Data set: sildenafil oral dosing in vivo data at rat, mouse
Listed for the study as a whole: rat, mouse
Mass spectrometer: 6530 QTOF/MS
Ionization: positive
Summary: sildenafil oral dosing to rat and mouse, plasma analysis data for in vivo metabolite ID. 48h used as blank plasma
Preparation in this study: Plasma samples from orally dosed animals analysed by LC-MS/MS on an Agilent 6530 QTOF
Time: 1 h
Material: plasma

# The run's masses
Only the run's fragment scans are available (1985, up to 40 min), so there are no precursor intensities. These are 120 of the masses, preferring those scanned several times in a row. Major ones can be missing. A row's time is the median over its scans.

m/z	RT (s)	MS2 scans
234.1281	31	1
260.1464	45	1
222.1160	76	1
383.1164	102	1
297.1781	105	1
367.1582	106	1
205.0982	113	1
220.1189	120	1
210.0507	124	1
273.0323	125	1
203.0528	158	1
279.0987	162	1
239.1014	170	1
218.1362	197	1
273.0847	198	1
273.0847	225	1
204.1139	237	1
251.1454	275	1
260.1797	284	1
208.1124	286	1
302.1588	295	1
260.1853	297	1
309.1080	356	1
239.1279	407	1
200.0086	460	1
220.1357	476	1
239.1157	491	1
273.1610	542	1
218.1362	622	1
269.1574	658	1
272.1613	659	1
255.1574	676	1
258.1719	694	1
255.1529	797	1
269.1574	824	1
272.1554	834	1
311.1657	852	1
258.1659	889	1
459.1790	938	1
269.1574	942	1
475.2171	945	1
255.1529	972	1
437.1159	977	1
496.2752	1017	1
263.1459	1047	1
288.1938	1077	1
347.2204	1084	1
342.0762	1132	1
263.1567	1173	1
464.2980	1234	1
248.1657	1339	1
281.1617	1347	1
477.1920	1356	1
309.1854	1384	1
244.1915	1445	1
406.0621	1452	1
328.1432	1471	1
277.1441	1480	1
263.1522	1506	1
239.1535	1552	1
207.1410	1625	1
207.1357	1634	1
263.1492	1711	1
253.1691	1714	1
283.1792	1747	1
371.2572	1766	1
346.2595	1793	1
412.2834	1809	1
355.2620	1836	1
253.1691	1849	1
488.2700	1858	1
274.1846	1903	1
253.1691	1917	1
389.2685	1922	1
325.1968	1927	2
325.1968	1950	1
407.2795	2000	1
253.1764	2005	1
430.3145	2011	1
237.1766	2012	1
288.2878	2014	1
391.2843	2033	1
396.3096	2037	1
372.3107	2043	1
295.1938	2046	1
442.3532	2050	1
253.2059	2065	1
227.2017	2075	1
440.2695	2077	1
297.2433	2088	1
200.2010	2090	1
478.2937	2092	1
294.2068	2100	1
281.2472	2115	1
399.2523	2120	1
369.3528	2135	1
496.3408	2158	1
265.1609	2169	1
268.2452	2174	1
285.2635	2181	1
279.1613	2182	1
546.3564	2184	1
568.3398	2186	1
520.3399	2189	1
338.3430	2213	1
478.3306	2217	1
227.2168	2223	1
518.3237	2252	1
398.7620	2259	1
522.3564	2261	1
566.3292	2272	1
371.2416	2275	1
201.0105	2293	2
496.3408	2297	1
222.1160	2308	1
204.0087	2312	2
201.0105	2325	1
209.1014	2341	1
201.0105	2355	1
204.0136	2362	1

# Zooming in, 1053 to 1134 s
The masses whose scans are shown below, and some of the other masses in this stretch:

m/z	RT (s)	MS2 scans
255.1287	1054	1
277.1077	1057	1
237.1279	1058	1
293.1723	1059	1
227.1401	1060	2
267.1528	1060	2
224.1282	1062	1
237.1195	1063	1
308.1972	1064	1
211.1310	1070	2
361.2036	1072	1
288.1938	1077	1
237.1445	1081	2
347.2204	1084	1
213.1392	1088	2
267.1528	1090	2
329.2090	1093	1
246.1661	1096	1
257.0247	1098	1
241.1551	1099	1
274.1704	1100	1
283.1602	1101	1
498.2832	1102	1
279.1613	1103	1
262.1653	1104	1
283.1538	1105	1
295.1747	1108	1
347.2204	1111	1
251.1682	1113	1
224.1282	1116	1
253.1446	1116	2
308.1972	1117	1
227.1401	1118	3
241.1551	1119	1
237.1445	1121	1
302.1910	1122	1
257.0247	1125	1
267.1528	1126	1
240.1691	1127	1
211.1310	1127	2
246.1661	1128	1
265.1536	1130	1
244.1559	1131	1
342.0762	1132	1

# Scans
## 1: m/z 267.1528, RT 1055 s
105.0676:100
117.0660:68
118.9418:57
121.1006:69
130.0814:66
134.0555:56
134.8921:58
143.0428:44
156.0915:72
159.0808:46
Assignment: No confident formula. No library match.

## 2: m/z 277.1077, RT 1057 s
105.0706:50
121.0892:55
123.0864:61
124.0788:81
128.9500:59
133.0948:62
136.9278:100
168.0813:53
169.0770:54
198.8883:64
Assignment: Best ion formula, uncertain: C15H17O5+. Much of the strong signal is not assigned to this ion.

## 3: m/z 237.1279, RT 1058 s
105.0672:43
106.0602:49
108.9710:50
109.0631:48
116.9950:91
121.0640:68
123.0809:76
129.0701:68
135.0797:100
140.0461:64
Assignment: Low-mass fragments fit 129.0701 C10H9+. No confident formula. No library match.

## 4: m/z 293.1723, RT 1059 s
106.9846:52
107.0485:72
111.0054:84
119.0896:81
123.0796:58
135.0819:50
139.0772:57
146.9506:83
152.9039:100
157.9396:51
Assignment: No confident formula. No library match.

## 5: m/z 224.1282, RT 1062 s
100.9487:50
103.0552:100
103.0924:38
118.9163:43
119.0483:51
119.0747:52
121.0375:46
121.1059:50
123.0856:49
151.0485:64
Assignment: Best ion formula, uncertain: C12H18NO3+. A better scan would help confirm this. Much of the strong signal is not assigned to this ion.

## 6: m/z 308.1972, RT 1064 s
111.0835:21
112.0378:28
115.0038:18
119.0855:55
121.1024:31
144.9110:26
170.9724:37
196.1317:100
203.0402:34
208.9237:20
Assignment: Low-mass fragments fit 119.0855 C9H11+. No confident formula. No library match.

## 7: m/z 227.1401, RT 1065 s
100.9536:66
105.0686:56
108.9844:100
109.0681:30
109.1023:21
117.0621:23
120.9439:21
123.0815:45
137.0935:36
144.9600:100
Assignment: No confident formula. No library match.

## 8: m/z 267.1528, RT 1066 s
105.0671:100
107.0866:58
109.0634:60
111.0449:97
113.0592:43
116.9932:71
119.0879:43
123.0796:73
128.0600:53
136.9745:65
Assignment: No confident formula. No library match.

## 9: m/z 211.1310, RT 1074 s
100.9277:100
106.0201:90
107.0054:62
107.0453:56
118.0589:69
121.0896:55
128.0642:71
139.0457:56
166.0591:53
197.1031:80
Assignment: No confident formula. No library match.

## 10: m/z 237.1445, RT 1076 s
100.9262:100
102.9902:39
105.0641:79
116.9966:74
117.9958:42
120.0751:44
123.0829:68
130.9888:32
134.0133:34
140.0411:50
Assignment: No confident formula. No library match.

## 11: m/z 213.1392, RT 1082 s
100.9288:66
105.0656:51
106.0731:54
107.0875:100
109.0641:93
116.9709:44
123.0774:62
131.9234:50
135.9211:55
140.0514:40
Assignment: Best ion formula, uncertain: C14H17N2+. The call may need more than this one scan. Much of the strong signal is not assigned to this ion.

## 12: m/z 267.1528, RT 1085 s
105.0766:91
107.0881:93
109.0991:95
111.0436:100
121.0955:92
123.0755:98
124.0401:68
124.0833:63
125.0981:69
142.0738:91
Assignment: Neutral losses: C6H10O4 to 121.0955. No confident formula. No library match.

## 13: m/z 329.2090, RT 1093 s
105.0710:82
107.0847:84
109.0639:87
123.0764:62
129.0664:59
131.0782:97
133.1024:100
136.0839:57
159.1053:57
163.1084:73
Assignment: Low-mass fragments fit 129.0664 C5H9N2O2+. No confident formula. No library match.

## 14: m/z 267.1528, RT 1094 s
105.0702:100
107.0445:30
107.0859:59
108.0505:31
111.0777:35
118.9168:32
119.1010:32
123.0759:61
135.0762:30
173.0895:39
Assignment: Low-mass fragments fit 107.0859 C8H11+, 105.0702 C8H9+. No confident formula. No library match.

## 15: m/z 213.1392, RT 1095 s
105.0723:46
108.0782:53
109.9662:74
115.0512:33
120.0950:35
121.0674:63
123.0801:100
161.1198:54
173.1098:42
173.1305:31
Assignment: No confident formula. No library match.

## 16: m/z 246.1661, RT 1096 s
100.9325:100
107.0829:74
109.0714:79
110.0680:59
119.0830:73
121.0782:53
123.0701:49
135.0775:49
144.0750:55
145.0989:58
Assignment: No confident formula. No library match.

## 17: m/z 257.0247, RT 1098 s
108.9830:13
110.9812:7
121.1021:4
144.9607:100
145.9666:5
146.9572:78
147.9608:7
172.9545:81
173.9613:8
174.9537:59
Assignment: Likely inorganic or metal-containing ion. (p = 0.80)

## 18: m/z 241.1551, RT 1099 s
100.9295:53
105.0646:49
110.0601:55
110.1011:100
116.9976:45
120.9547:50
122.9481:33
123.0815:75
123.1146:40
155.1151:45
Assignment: Best ion formula, uncertain: C12H21N2O3+. Much of the strong signal is not assigned to this ion.

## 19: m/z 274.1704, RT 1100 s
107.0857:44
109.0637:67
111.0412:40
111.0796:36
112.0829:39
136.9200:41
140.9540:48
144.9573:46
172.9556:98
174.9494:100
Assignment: No confident formula. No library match.

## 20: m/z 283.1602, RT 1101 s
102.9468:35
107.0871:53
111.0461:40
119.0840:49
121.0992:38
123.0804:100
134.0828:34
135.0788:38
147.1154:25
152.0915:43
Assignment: No confident formula. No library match.

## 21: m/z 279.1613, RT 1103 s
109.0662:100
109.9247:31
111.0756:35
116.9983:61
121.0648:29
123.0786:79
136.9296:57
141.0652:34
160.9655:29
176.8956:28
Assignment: No confident formula. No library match.

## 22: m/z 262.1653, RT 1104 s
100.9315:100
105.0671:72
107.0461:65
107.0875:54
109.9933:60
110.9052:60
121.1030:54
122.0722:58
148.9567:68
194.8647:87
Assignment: Best ion formula, uncertain: C12H24NO5+. This ion alone may not settle the call. Much of the strong signal is not assigned to this ion.

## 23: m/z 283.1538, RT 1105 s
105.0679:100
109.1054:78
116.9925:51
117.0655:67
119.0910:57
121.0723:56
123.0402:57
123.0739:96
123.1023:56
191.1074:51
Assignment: Best ion formula, uncertain: C15H23O5+. This ion alone may not settle the call. Much of the strong signal is not assigned to this ion.

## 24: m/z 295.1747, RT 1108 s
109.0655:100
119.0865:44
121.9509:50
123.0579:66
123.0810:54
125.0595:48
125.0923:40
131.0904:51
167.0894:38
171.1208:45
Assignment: No confident formula. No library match.

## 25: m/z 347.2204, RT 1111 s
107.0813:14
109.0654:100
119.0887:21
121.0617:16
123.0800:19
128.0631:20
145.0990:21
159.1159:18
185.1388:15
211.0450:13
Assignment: Low-mass fragments fit 109.0654 C7H9O+, 107.0813 C3H11N2O2+. No confident formula. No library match.

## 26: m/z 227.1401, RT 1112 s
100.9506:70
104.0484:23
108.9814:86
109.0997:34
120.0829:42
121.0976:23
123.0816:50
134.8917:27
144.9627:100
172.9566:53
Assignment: Low-mass fragments fit 121.0976 C4H13N2O2+. No confident formula. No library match.

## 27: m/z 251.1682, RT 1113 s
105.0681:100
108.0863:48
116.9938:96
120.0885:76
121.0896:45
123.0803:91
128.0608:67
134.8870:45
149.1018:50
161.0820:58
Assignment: No confident formula. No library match.

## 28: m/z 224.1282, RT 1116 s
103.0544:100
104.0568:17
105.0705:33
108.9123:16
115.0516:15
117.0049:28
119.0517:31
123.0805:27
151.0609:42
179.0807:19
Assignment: Best ion formula, uncertain: C12H18NO3+. Much of the strong signal is not assigned to this ion.

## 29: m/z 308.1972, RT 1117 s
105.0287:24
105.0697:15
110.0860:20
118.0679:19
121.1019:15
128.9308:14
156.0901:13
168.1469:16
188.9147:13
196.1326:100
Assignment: Low-mass fragments fit 105.0697 C8H9+. No confident formula. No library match.

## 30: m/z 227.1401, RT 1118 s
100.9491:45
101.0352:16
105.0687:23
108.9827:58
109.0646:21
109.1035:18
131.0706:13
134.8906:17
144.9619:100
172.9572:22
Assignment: Low-mass fragments fit 131.0706 C6H11O3+, 109.0646 C7H9O+. No confident formula. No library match.

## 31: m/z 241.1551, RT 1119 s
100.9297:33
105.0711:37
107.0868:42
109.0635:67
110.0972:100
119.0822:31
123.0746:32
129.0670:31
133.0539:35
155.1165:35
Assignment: Composition C12H21N2O3+; not identified further.

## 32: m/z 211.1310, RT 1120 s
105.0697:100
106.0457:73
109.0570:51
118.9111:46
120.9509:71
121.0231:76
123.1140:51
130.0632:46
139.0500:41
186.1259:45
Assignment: Best ion formula, uncertain: C10H20NaO3+. Much of the strong signal is not assigned to this ion.

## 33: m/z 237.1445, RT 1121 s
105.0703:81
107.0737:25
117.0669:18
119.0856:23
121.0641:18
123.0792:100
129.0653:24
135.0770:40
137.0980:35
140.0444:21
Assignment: No confident formula. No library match.

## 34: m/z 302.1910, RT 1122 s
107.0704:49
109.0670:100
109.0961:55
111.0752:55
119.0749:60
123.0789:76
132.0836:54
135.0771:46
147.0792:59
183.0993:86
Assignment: Low-mass fragments fit 107.0704 C4H11O3+. No confident formula. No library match.

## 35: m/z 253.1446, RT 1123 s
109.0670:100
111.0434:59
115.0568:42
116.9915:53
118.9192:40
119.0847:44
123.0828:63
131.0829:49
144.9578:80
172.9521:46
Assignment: No confident formula. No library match.

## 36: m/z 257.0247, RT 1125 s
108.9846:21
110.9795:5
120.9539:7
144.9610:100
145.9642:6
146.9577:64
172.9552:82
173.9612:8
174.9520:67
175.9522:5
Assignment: Likely inorganic or metal-containing ion. (p = 0.80)

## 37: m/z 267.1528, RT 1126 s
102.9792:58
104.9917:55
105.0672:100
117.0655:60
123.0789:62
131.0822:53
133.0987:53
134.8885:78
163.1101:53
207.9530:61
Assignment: Low-mass fragments fit 117.0655 C4H9N2O2+. No confident formula. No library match.

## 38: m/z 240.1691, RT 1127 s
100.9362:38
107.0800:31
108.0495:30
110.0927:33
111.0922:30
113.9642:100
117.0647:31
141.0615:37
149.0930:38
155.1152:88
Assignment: No confident formula. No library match.

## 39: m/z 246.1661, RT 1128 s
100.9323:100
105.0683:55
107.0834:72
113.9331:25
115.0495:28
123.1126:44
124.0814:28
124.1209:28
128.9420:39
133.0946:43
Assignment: No confident formula. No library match.

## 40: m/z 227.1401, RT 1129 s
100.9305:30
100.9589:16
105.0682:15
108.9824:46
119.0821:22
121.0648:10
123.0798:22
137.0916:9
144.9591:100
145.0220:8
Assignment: Low-mass fragments fit 121.0648 C8H9O+. No confident formula. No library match.

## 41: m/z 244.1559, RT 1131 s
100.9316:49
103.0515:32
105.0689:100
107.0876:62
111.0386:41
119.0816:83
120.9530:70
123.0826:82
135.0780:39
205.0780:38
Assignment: No confident formula. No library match.

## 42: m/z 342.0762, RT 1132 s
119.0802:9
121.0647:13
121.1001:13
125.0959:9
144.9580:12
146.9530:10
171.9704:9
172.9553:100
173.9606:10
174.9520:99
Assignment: Low-mass fragments fit 125.0959 C8H13O+, 121.0647 C8H9O+. No confident formula. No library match.

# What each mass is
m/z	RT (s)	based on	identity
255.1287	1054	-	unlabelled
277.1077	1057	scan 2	tentatively C15H17O5+ (the spectrum may be mixed)
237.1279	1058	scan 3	unlabelled
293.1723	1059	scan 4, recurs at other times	unlabelled (perhaps background, or a peak's tail)
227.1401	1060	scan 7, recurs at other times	unlabelled (perhaps background, or a peak's tail)
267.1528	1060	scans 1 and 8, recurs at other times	unlabelled (perhaps background, or a peak's tail)
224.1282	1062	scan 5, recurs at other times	tentatively C12H18NO3+ (the spectrum may be mixed) (perhaps background, or a peak's tail)
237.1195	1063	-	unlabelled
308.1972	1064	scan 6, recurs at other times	unlabelled (perhaps background, or a peak's tail)
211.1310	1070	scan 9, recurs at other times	unlabelled (perhaps background, or a peak's tail)
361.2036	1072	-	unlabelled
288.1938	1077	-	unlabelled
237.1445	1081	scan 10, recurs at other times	unlabelled (perhaps background, or a peak's tail)
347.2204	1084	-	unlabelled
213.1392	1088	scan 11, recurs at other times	tentatively C14H17N2+ (the spectrum may be mixed) (perhaps background, or a peak's tail)
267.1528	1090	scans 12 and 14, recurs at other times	unlabelled (perhaps background, or a peak's tail)
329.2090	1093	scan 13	unlabelled
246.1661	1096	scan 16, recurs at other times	unlabelled (perhaps background, or a peak's tail)
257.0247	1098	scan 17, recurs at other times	probably an inorganic or metal-containing ion (perhaps background, or a peak's tail)
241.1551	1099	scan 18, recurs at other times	tentatively C12H21N2O3+ (the spectrum may be mixed) (perhaps background, or a peak's tail)
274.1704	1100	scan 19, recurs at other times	unlabelled (perhaps background, or a peak's tail)
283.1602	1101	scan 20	unlabelled
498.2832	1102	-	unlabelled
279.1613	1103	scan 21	unlabelled
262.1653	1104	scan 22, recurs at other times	tentatively C12H24NO5+ (the spectrum may be mixed) (perhaps background, or a peak's tail)
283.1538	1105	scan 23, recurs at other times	tentatively C15H23O5+ (the spectrum may be mixed) (perhaps background, or a peak's tail)
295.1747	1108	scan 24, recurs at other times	unlabelled (perhaps background, or a peak's tail)
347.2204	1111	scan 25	unlabelled
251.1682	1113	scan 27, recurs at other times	unlabelled (perhaps background, or a peak's tail)
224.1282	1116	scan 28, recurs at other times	tentatively C12H18NO3+ (the spectrum may be mixed) (perhaps background, or a peak's tail)
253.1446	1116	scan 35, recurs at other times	unlabelled (perhaps background, or a peak's tail)
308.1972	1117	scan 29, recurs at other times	unlabelled (perhaps background, or a peak's tail)
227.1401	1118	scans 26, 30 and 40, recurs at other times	unlabelled (perhaps background, or a peak's tail)
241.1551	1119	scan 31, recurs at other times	probably C12H21N2O3+ (perhaps background, or a peak's tail)
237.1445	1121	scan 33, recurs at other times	unlabelled (perhaps background, or a peak's tail)
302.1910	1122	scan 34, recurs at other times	unlabelled (perhaps background, or a peak's tail)
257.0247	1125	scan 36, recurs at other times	probably an inorganic or metal-containing ion (perhaps background, or a peak's tail)
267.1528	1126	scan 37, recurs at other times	unlabelled (perhaps background, or a peak's tail)
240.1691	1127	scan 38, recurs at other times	unlabelled (perhaps background, or a peak's tail)
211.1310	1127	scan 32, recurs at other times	tentatively C10H20NaO3+ (the spectrum may be mixed) (perhaps background, or a peak's tail)
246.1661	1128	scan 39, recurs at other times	unlabelled (perhaps background, or a peak's tail)
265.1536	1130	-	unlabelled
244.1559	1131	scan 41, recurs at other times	unlabelled (perhaps background, or a peak's tail)
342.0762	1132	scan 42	unlabelled